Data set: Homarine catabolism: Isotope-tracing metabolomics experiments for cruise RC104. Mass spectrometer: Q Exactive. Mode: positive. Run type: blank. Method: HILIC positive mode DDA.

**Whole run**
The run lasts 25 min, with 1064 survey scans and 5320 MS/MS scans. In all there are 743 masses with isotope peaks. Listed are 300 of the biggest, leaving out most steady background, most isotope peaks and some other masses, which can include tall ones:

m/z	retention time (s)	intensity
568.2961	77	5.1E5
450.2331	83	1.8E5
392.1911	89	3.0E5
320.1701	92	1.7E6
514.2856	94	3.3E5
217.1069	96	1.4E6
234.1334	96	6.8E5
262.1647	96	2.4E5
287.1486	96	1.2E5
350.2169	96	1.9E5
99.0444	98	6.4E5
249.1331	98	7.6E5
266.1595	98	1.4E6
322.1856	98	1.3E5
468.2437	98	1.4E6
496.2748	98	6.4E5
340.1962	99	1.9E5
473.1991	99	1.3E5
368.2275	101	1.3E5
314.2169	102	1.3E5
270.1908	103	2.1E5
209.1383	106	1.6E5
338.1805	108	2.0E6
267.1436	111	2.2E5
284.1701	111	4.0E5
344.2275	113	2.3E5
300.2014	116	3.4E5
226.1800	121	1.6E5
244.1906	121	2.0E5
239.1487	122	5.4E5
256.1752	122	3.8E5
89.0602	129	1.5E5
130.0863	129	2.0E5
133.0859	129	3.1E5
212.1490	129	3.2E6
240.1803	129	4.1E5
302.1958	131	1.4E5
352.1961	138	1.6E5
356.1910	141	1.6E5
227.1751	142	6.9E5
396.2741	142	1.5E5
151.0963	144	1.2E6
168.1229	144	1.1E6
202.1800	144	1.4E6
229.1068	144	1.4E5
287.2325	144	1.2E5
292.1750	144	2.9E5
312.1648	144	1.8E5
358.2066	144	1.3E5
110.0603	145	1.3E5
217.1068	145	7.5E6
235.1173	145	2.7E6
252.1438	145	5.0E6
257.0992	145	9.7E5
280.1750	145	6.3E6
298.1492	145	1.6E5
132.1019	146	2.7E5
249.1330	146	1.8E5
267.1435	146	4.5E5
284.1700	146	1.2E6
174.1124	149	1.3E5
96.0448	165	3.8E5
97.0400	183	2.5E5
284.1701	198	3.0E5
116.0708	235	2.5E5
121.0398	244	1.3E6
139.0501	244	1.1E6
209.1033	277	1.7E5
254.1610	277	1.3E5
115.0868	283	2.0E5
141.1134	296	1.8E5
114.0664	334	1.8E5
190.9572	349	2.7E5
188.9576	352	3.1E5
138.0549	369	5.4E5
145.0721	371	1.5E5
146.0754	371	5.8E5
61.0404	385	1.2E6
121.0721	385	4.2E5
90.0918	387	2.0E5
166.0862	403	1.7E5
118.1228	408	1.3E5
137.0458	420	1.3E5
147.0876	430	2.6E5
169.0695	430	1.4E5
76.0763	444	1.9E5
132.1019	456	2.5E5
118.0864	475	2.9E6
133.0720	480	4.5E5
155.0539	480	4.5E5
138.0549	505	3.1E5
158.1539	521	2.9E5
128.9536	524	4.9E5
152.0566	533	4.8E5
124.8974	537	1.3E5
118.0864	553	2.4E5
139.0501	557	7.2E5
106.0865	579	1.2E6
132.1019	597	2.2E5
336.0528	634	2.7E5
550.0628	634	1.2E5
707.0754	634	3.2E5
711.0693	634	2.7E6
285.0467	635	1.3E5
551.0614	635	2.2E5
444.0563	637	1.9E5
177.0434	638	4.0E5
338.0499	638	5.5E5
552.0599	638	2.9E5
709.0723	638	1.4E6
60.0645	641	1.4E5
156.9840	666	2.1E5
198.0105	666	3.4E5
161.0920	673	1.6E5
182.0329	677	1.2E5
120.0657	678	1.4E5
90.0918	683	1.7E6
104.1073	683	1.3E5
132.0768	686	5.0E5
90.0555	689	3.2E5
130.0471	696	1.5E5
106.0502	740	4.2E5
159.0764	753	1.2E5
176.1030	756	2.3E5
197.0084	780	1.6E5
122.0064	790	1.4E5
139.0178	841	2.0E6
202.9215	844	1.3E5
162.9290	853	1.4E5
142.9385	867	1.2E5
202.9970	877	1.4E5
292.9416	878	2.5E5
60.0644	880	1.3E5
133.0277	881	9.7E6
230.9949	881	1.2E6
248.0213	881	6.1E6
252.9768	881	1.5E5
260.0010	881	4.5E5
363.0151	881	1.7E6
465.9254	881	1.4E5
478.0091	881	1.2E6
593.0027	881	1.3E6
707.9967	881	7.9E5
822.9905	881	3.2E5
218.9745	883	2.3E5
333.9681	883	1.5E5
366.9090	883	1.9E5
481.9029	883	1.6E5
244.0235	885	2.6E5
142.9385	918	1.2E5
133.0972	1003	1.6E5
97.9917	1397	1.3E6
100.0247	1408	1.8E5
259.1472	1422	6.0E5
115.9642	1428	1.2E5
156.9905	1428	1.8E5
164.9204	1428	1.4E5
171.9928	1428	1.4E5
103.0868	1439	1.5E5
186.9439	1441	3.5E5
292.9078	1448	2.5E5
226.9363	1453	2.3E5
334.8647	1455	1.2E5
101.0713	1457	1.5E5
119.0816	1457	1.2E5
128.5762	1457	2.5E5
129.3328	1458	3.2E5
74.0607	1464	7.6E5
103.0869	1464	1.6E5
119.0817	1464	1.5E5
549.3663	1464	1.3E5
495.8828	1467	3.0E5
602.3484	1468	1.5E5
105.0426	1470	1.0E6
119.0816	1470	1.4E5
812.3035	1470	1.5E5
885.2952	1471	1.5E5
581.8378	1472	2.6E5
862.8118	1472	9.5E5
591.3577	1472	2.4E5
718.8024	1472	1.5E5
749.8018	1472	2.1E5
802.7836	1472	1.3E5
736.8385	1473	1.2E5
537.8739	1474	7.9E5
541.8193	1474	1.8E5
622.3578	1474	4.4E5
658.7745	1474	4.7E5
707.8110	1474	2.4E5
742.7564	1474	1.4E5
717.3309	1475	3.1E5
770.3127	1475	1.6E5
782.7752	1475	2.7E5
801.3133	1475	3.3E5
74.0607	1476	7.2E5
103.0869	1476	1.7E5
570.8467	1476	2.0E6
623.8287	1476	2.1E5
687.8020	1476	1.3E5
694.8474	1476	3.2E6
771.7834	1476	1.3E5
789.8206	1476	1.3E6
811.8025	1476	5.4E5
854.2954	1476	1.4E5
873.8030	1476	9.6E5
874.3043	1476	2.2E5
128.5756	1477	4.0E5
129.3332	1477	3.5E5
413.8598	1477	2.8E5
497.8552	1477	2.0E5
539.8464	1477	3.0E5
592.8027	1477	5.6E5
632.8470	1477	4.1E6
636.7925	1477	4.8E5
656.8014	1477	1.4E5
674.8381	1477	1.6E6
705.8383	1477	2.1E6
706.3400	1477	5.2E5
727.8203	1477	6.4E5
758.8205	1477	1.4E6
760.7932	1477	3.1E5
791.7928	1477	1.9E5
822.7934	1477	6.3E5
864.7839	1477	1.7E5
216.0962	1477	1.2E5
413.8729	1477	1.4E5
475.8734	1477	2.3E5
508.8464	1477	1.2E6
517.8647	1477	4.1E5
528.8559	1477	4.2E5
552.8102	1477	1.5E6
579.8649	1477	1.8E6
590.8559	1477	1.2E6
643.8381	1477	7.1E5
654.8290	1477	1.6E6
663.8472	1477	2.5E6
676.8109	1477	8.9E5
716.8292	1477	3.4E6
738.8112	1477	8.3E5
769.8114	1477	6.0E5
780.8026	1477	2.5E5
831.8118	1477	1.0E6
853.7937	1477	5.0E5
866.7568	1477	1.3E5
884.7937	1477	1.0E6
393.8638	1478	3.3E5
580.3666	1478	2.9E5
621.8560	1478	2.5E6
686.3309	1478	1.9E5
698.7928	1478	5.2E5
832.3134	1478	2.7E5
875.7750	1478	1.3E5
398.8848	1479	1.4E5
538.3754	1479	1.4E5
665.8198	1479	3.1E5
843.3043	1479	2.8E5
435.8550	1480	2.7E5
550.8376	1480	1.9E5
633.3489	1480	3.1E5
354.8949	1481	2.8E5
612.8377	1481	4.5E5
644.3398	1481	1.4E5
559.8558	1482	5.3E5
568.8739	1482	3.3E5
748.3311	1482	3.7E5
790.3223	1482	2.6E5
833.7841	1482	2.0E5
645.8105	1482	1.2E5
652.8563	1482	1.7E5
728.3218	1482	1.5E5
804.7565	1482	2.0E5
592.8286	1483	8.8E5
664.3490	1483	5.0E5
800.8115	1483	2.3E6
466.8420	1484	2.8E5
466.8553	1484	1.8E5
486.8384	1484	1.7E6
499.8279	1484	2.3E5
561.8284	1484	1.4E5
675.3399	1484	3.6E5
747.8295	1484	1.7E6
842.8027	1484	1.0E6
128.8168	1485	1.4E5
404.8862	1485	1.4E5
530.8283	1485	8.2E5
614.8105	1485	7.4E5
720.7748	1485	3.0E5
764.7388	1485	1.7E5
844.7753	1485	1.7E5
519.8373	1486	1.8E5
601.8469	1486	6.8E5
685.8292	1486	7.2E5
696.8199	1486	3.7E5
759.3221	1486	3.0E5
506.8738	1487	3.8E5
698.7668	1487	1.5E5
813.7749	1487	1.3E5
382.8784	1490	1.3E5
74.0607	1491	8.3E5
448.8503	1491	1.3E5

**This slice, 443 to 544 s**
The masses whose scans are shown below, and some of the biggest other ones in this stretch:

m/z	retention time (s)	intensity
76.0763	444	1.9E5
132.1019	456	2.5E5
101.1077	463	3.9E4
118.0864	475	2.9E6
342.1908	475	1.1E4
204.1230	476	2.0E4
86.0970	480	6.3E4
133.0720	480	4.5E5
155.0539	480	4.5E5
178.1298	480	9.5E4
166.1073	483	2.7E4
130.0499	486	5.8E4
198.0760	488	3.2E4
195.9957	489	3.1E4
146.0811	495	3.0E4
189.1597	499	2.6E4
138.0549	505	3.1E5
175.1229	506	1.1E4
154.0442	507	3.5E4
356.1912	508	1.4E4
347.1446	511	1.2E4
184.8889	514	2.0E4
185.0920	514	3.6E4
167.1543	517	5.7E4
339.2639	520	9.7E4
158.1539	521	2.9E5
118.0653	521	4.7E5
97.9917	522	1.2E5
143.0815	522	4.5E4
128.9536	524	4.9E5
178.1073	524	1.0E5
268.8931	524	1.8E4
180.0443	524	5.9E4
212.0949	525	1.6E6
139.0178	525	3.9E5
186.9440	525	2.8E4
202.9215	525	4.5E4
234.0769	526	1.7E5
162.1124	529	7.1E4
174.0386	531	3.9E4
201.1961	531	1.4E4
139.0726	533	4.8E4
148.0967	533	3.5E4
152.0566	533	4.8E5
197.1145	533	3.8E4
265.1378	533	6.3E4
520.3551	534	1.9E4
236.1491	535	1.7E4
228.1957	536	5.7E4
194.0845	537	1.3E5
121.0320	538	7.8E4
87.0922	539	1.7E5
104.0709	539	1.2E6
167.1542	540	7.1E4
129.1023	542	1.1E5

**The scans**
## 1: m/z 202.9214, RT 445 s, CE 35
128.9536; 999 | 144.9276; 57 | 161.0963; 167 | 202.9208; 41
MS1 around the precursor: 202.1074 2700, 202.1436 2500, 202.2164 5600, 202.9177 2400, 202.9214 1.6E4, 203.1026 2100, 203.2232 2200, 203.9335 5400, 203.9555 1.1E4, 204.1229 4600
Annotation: Reads as inorganic or metal-containing ion. Confidence 0.80.

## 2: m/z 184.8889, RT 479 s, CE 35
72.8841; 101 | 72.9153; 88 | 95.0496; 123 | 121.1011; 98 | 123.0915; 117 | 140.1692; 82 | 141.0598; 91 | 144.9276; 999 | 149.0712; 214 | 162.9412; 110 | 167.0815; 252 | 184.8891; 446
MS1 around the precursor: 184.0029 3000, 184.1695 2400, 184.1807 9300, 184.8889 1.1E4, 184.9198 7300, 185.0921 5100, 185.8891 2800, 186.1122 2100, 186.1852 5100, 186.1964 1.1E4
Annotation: Unassigned. The spectrum may be mixed.

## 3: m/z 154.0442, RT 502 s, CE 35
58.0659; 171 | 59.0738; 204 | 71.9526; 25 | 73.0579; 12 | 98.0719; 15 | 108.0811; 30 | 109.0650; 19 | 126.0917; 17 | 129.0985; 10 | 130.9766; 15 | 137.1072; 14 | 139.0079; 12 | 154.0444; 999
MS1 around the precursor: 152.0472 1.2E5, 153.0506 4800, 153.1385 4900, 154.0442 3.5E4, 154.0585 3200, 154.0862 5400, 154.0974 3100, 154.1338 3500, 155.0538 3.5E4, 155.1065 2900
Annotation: By mass alone: 109.0650 C7H9O+.

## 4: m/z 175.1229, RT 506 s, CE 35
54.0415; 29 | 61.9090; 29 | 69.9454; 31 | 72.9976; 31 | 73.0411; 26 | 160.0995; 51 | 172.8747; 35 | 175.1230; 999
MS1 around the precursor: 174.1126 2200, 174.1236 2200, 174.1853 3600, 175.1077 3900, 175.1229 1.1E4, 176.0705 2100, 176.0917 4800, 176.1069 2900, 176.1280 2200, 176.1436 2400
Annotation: Tentative composition C11H15N2+.

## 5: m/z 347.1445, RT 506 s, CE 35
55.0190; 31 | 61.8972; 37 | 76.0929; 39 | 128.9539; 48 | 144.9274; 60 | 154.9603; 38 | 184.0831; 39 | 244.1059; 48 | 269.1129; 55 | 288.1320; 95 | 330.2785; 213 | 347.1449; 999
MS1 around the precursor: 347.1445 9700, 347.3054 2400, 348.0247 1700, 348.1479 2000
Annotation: Tentative composition C14H23N2O8+.

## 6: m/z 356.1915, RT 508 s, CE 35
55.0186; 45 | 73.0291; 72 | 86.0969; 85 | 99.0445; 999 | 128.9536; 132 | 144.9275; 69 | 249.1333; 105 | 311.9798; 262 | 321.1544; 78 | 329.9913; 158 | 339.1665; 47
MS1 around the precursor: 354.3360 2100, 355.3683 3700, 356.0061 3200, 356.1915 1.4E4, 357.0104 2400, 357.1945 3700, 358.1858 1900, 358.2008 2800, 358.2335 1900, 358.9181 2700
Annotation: Likely formula C14H26O9 ([M+NH4]+, ion C14H30NO9+). Confidence 0.91. Likely class: Carboxylic acids and derivatives.
Annotated peaks:
m/z 339.1665 C14H27O9+ (loss of NH3)
m/z 321.1544 C14H25O8+ (loss of H2O + NH3)
m/z 249.1333 C11H21O6+
m/z 99.0445 C5H7O2+
m/z 73.0291 C3H5O2+
m/z 55.0186 C3H3O+

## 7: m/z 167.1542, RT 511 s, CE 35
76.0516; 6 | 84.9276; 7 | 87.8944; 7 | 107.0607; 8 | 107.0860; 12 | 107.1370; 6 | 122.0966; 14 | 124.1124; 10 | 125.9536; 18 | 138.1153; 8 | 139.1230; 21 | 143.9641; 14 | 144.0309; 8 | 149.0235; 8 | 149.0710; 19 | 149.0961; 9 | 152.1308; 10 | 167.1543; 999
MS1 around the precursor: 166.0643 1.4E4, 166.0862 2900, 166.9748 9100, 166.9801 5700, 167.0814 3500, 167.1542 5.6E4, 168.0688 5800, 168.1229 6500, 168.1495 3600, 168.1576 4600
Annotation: Tentative composition C10H19N2+.

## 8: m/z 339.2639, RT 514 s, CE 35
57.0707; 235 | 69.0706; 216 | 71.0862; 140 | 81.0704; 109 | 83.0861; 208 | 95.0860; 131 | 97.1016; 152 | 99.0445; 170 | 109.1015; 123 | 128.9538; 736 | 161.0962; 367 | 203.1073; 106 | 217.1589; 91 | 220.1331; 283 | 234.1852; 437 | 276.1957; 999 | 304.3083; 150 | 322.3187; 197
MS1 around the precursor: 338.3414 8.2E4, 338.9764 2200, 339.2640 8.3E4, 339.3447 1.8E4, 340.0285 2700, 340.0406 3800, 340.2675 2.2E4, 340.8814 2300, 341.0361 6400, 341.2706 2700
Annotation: By mass alone: 109.1015 C8H13+, 99.0445 C5H7O2+, 97.1016 C7H13+, 95.0860 C7H11+, 83.0861 C6H11+, 81.0704 C6H9+, 71.0862 C5H11+.

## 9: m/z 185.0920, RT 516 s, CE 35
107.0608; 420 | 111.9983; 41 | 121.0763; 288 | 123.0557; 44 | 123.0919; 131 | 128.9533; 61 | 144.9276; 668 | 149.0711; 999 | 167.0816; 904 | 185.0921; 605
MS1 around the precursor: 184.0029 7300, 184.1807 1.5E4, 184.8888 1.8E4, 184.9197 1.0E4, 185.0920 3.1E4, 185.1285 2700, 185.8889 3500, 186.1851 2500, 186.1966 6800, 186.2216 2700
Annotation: Likely formula C8H12N2O3 ([M+H]+, ion C8H13N2O3+). Confidence 0.92.
Annotated peaks:
m/z 185.0921 C8H13N2O3+ (precursor)
m/z 167.0816 C8H11N2O2+ (loss of H2O)
m/z 149.0711 C8H9N2O+ (loss of 2 H2O)
m/z 123.0919 C7H11N2+ (loss of CH2O3)
m/z 123.0557 C6H7N2O+ (loss of C2H6O2)
m/z 121.0763 C7H9N2+ (loss of CH2O2 + H2O)
m/z 107.0608 C6H7N2+ (loss of C2H6O3)
Candidates for C8H12N2O3 [M+H]+, with the chance of each:
0.18 4-pyrazin-2-ylbutane-1,2,3-triol, OCC(O)C(O)Cc1cnccn1
0.18 3-[3-(hydroxymethyl)pyrazin-2-yl]propane-1,2-diol, OCc1nccnc1CC(O)CO
0.64 other

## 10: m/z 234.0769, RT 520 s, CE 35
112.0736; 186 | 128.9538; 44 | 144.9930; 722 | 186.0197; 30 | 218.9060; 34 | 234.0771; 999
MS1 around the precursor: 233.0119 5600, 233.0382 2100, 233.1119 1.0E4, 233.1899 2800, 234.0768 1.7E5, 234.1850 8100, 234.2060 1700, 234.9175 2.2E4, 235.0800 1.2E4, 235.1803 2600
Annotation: Tentatively C[N+](C)(CCO)CCCS(=O)(=O)[O-] (C7H17NO4S, [M+Na]+). Confidence 0.54.
Annotated peaks:
m/z 234.0771 C7H17NNaO4S+ (precursor)
m/z 144.9930 C3H6NaO3S+ (loss of C4H11NO)
m/z 112.0736 C4H11NNaO+
Candidates for C7H17NO4S [M+Na]+, with the chance of each:
0.54 C[N+](C)(CCO)CCCS(=O)(=O)[O-]
0.46 other

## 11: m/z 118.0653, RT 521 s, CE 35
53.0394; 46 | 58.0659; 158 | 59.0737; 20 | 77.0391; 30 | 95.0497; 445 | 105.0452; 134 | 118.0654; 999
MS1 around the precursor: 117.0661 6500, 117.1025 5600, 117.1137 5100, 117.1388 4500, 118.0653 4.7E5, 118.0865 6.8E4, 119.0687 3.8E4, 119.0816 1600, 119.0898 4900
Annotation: Tentative composition C8H8N+.

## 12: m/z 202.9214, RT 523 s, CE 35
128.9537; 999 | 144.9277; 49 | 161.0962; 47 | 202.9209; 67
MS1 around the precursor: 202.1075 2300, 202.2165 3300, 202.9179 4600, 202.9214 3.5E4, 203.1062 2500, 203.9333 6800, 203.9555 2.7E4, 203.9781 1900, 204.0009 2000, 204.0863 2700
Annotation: Reads as inorganic or metal-containing ion. Confidence 0.80.

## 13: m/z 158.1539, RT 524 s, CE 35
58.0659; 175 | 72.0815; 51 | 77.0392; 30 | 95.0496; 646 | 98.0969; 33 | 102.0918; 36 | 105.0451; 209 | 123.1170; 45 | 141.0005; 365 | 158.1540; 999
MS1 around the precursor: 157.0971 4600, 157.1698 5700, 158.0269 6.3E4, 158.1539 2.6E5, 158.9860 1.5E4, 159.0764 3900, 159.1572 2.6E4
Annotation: Tentative composition C9H20NO+. The call may need more than this one scan. Some main peaks are unassigned, so the spectrum may be mixed.

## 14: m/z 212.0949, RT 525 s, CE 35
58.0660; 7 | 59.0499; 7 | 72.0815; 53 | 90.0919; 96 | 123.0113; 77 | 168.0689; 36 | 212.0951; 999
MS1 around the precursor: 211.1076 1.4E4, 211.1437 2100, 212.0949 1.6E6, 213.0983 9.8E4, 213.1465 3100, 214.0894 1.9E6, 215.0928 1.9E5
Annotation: Ion formula C7H18NO4S+; adduct and structure open. Confidence 1.00. Likely class: Organic sulfonic acids and derivatives.
Annotated peaks:
m/z 212.0951 C7H18NO4S+ (precursor)
m/z 168.0689 C5H14NO3S+ (loss of C2H4O)
m/z 123.0113 C3H7O3S+ (loss of C4H11NO)
m/z 90.0919 C4H12NO+
m/z 72.0815 C4H10N+
m/z 59.0499 C3H7O+
m/z 58.0660 C3H8N+

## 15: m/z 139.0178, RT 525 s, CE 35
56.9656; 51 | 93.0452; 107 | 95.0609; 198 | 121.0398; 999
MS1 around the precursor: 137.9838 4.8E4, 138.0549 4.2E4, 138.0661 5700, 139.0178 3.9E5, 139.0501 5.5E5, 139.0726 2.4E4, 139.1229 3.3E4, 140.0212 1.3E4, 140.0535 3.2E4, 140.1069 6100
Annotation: Probably not a sample metabolite as such: calcium adduct ion, CaC4H7N2O+. A better scan would help confirm this. Confidence 0.90. The spectrum may be mixed.

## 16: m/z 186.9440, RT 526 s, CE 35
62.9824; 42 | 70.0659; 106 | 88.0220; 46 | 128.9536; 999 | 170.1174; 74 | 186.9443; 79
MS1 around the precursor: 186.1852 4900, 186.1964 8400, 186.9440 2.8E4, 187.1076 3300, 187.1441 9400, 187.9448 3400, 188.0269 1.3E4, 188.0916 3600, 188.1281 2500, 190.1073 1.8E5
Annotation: Reads as inorganic or metal-containing ion. Confidence 0.80.

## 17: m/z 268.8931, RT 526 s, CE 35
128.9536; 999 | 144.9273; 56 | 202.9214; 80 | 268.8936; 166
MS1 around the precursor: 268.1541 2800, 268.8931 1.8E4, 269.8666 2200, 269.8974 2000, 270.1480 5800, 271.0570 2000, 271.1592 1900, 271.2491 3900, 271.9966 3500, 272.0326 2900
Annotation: Reads as inorganic or metal-containing ion. Confidence 0.80.

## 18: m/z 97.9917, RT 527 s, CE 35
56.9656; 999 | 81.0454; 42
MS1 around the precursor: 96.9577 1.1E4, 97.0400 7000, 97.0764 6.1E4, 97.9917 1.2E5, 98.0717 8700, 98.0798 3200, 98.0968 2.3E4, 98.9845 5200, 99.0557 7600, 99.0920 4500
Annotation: Reads as inorganic or metal-containing ion. Confidence 0.80.

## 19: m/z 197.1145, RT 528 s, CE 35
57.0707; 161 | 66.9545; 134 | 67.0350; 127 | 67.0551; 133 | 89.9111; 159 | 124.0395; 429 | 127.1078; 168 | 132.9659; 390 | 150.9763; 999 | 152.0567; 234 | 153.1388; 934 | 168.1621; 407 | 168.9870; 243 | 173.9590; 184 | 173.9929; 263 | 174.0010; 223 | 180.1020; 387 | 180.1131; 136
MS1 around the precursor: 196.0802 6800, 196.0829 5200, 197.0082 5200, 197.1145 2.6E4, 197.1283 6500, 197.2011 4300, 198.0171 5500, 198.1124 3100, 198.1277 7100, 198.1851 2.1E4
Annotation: Neutral losses: C2H7N to 152.0567. By mass alone: 124.0395 C6H6NO2+.

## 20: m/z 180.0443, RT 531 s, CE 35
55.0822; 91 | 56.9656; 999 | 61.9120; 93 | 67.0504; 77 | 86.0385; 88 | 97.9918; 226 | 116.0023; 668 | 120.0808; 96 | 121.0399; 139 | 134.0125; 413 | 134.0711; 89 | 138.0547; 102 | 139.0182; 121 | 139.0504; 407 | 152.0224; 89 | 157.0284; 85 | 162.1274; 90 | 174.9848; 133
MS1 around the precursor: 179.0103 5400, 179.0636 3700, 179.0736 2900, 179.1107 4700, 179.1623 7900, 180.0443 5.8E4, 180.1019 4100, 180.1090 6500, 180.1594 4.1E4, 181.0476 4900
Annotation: Probably not a sample metabolite as such: calcium adduct ion, CaC6H10N3O+. Confidence 0.55.

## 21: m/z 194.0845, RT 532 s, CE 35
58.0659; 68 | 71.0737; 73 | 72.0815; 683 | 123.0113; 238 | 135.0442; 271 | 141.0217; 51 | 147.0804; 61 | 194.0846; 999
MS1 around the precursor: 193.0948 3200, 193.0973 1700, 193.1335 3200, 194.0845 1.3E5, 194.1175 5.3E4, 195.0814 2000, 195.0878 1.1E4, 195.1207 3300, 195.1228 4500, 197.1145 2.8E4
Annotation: Tentative composition C7H16NO3S+. Confidence 0.77.
Annotated peaks:
m/z 194.0846 C7H16NO3S+ (precursor)
m/z 123.0113 C3H7O3S+ (loss of C4H9N)
m/z 72.0815 C4H10N+
m/z 58.0659 C3H8N+

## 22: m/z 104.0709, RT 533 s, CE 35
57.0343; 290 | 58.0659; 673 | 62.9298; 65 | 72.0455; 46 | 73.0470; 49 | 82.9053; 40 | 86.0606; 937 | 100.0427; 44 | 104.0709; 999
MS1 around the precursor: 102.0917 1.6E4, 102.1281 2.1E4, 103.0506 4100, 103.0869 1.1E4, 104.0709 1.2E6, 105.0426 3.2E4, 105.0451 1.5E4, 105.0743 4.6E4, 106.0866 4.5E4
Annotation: Likely 3-aminoisobutanoic acid, CC(CN)C(=O)O (C4H9NO2, [M+H]+). Confidence 0.79.
Annotated peaks:
m/z 104.0709 C4H10NO2+ (precursor)
m/z 86.0606 C4H8NO+ (loss of H2O)
m/z 72.0455 C3H6NO+ (loss of CH4O)
m/z 58.0659 C3H8N+ (loss of CH2O2)
m/z 57.0343 C3H5O+ (loss of CH5NO)
Candidates for C4H9NO2 [M+H]+, with the chance of each:
0.79 3-aminoisobutanoic acid, CC(CN)C(=O)O
0.21 other

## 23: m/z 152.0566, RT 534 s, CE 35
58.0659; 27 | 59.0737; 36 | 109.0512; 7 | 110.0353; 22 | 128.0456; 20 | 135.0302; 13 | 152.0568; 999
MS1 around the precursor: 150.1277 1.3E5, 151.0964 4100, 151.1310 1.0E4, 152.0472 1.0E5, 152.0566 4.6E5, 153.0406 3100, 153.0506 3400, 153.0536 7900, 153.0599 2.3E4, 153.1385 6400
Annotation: Neutral losses: NH3 to 135.0302, HNCO to 109.0512. By mass alone: 135.0302 C5H3N4O+, 110.0353 C4H4N3O+, 109.0512 C4H5N4+.

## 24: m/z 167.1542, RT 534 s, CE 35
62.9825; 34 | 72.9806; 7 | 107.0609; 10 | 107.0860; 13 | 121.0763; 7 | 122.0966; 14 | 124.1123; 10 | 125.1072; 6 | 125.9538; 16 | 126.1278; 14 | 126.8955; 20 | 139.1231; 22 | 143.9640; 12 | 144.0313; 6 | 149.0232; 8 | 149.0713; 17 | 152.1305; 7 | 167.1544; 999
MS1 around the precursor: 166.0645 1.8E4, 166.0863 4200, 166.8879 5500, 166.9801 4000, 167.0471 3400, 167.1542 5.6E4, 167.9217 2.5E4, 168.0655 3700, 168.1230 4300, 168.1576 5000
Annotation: Tentative composition C10H19N2+. A better scan would help confirm this.

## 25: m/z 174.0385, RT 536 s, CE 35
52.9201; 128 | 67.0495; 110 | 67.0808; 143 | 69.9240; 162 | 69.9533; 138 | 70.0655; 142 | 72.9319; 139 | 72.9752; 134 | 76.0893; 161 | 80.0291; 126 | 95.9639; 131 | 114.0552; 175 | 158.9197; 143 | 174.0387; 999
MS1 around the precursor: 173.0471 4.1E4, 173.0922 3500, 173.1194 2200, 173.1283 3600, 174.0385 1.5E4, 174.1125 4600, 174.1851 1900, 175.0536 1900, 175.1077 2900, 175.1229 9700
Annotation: Ion formula C5H5N5NaO+; adduct and structure open. Another ion of the same compound would help confirm this.

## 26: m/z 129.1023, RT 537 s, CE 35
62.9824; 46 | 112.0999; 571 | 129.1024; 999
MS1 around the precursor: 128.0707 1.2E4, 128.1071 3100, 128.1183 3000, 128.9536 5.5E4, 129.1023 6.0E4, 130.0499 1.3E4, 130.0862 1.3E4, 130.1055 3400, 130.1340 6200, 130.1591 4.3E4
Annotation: Ion formula C6H13N2O+; adduct and structure open. Confidence 0.90.

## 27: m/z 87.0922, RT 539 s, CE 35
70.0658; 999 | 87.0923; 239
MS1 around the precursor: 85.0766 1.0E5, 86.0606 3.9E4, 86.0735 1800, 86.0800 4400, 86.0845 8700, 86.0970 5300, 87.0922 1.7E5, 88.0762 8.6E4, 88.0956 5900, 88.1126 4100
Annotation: Likely formula C4H10N2 ([M+H]+, ion C4H11N2+). Confidence 0.87.
Annotated peaks:
m/z 87.0923 C4H11N2+ (precursor)
m/z 70.0658 C4H8N+ (loss of NH3)

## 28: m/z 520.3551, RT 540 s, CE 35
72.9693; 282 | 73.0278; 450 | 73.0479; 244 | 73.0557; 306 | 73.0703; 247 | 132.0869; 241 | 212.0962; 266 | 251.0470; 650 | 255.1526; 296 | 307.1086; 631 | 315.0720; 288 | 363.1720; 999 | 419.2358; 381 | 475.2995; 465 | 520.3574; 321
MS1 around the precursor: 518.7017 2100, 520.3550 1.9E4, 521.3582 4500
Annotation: Tentatively bis(2,4-ditert-butylphenyl) ethyl phosphate, CCOP(=O)(Oc1ccc(C(C)(C)C)cc1C(C)(C)C)Oc1ccc(C(C)(C)C)cc1C(C)(C)C (C30H47O4P, [M+NH4]+). A better scan would help confirm this. Confidence 0.70.
Annotated peaks:
m/z 520.3574 C30H51NO4P+ (precursor)
m/z 475.2995 C28H44O4P+ (loss of C2H7N)
m/z 419.2358 C24H36O4P+
m/z 363.1720 C20H28O4P+
m/z 251.0470 C12H12O4P+
Candidates for C30H47O4P [M+NH4]+, with the chance of each:
0.70 bis(2,4-ditert-butylphenyl) ethyl phosphate, CCOP(=O)(Oc1ccc(C(C)(C)C)cc1C(C)(C)C)Oc1ccc(C(C)(C)C)cc1C(C)(C)C
0.30 other

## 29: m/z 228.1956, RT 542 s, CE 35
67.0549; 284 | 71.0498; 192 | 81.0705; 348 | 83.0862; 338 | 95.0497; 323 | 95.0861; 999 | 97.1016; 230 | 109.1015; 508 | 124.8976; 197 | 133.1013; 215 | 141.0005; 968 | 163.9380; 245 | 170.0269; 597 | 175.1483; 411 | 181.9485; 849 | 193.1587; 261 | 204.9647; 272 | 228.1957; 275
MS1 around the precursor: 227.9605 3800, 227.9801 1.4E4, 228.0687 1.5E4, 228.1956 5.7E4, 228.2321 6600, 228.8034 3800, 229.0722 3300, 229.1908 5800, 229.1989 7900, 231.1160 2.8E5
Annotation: Tentative composition C13H26NO2+. Confidence 0.77.
Annotated peaks:
m/z 228.1957 C13H26NO2+ (precursor)
m/z 193.1587 C13H21O+ (loss of H2O + NH3)
m/z 175.1483 C13H19+ (loss of 2 H2O + NH3)
m/z 133.1013 C10H13+
m/z 109.1015 C8H13+
m/z 97.1016 C7H13+
m/z 95.0861 C7H11+
m/z 95.0497 C6H7O+
m/z 83.0862 C6H11+
m/z 81.0705 C6H9+
m/z 71.0498 C4H7O+
m/z 67.0549 C5H7+

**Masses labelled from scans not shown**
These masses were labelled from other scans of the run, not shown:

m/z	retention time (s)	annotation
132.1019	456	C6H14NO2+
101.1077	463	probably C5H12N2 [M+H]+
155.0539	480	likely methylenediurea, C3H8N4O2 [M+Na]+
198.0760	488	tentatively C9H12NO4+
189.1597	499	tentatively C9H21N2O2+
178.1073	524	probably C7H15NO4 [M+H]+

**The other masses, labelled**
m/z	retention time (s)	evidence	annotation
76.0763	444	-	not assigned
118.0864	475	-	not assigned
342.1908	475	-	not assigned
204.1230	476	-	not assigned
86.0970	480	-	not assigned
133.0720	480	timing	probably [M+H]+ of the molecule that gives 155.0539 (likely methylenediurea)
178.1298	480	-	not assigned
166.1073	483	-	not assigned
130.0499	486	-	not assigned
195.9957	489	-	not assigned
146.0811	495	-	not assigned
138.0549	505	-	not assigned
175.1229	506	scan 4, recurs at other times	tentatively C11H15N2+ (perhaps background, or a peak's tail)
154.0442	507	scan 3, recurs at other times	not assigned (perhaps background, or a peak's tail)
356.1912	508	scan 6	probably C14H26O9 [M+NH4]+
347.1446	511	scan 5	tentatively C14H23N2O8+
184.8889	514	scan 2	not assigned
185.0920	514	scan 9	probably C8H12N2O3 [M+H]+
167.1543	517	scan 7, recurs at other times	tentatively C10H19N2+ (perhaps background, or a peak's tail)
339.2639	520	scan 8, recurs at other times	not assigned (perhaps background, or a peak's tail)
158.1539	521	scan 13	tentatively C9H20NO+ (the spectrum may be mixed)
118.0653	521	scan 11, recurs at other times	tentatively C8H8N+ (perhaps background, or a peak's tail)
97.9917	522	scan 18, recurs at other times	probably an inorganic or metal-containing ion (perhaps background, or a peak's tail)
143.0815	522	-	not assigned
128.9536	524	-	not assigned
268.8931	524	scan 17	probably an inorganic or metal-containing ion
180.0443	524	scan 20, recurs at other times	probably a calcium adduct ion (perhaps background, or a peak's tail)
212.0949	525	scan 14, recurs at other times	C7H18NO4S+ (perhaps background, or a peak's tail)
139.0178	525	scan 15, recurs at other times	probably a calcium adduct ion (perhaps background, or a peak's tail)
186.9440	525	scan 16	probably an inorganic or metal-containing ion
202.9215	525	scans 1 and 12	probably an inorganic or metal-containing ion
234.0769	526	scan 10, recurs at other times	tentatively C[N+](C)(CCO)CCCS(=O)(=O)[O-], C7H17NO4S [M+Na]+, usually a lab contaminant (perhaps background, or a peak's tail)
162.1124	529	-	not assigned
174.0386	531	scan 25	probably C5H5N5NaO+
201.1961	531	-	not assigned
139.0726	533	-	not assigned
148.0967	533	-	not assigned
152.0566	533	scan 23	not assigned
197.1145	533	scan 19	not assigned
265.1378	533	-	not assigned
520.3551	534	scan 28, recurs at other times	tentatively bis(2,4-ditert-butylphenyl) ethyl phosphate, C30H47O4P [M+NH4]+, usually a lab contaminant (perhaps background, or a peak's tail)
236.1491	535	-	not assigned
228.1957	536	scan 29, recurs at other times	tentatively C13H26NO2+ (perhaps background, or a peak's tail)
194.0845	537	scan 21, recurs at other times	tentatively C7H16NO3S+ (perhaps background, or a peak's tail)
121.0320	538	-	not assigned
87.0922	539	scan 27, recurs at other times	probably C4H10N2 [M+H]+ (perhaps background, or a peak's tail)
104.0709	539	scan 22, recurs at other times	likely 3-aminoisobutanoic acid, C4H9NO2 [M+H]+ (perhaps background, or a peak's tail)
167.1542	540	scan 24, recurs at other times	tentatively C10H19N2+ (perhaps background, or a peak's tail)
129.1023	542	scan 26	C6H13N2O+

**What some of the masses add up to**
- At 480 s, 2 masses probably come from one molecule, likely methylenediurea (C3H8N4O2): 155.0539 [M+Na]+ and 133.0720 [M+H]+.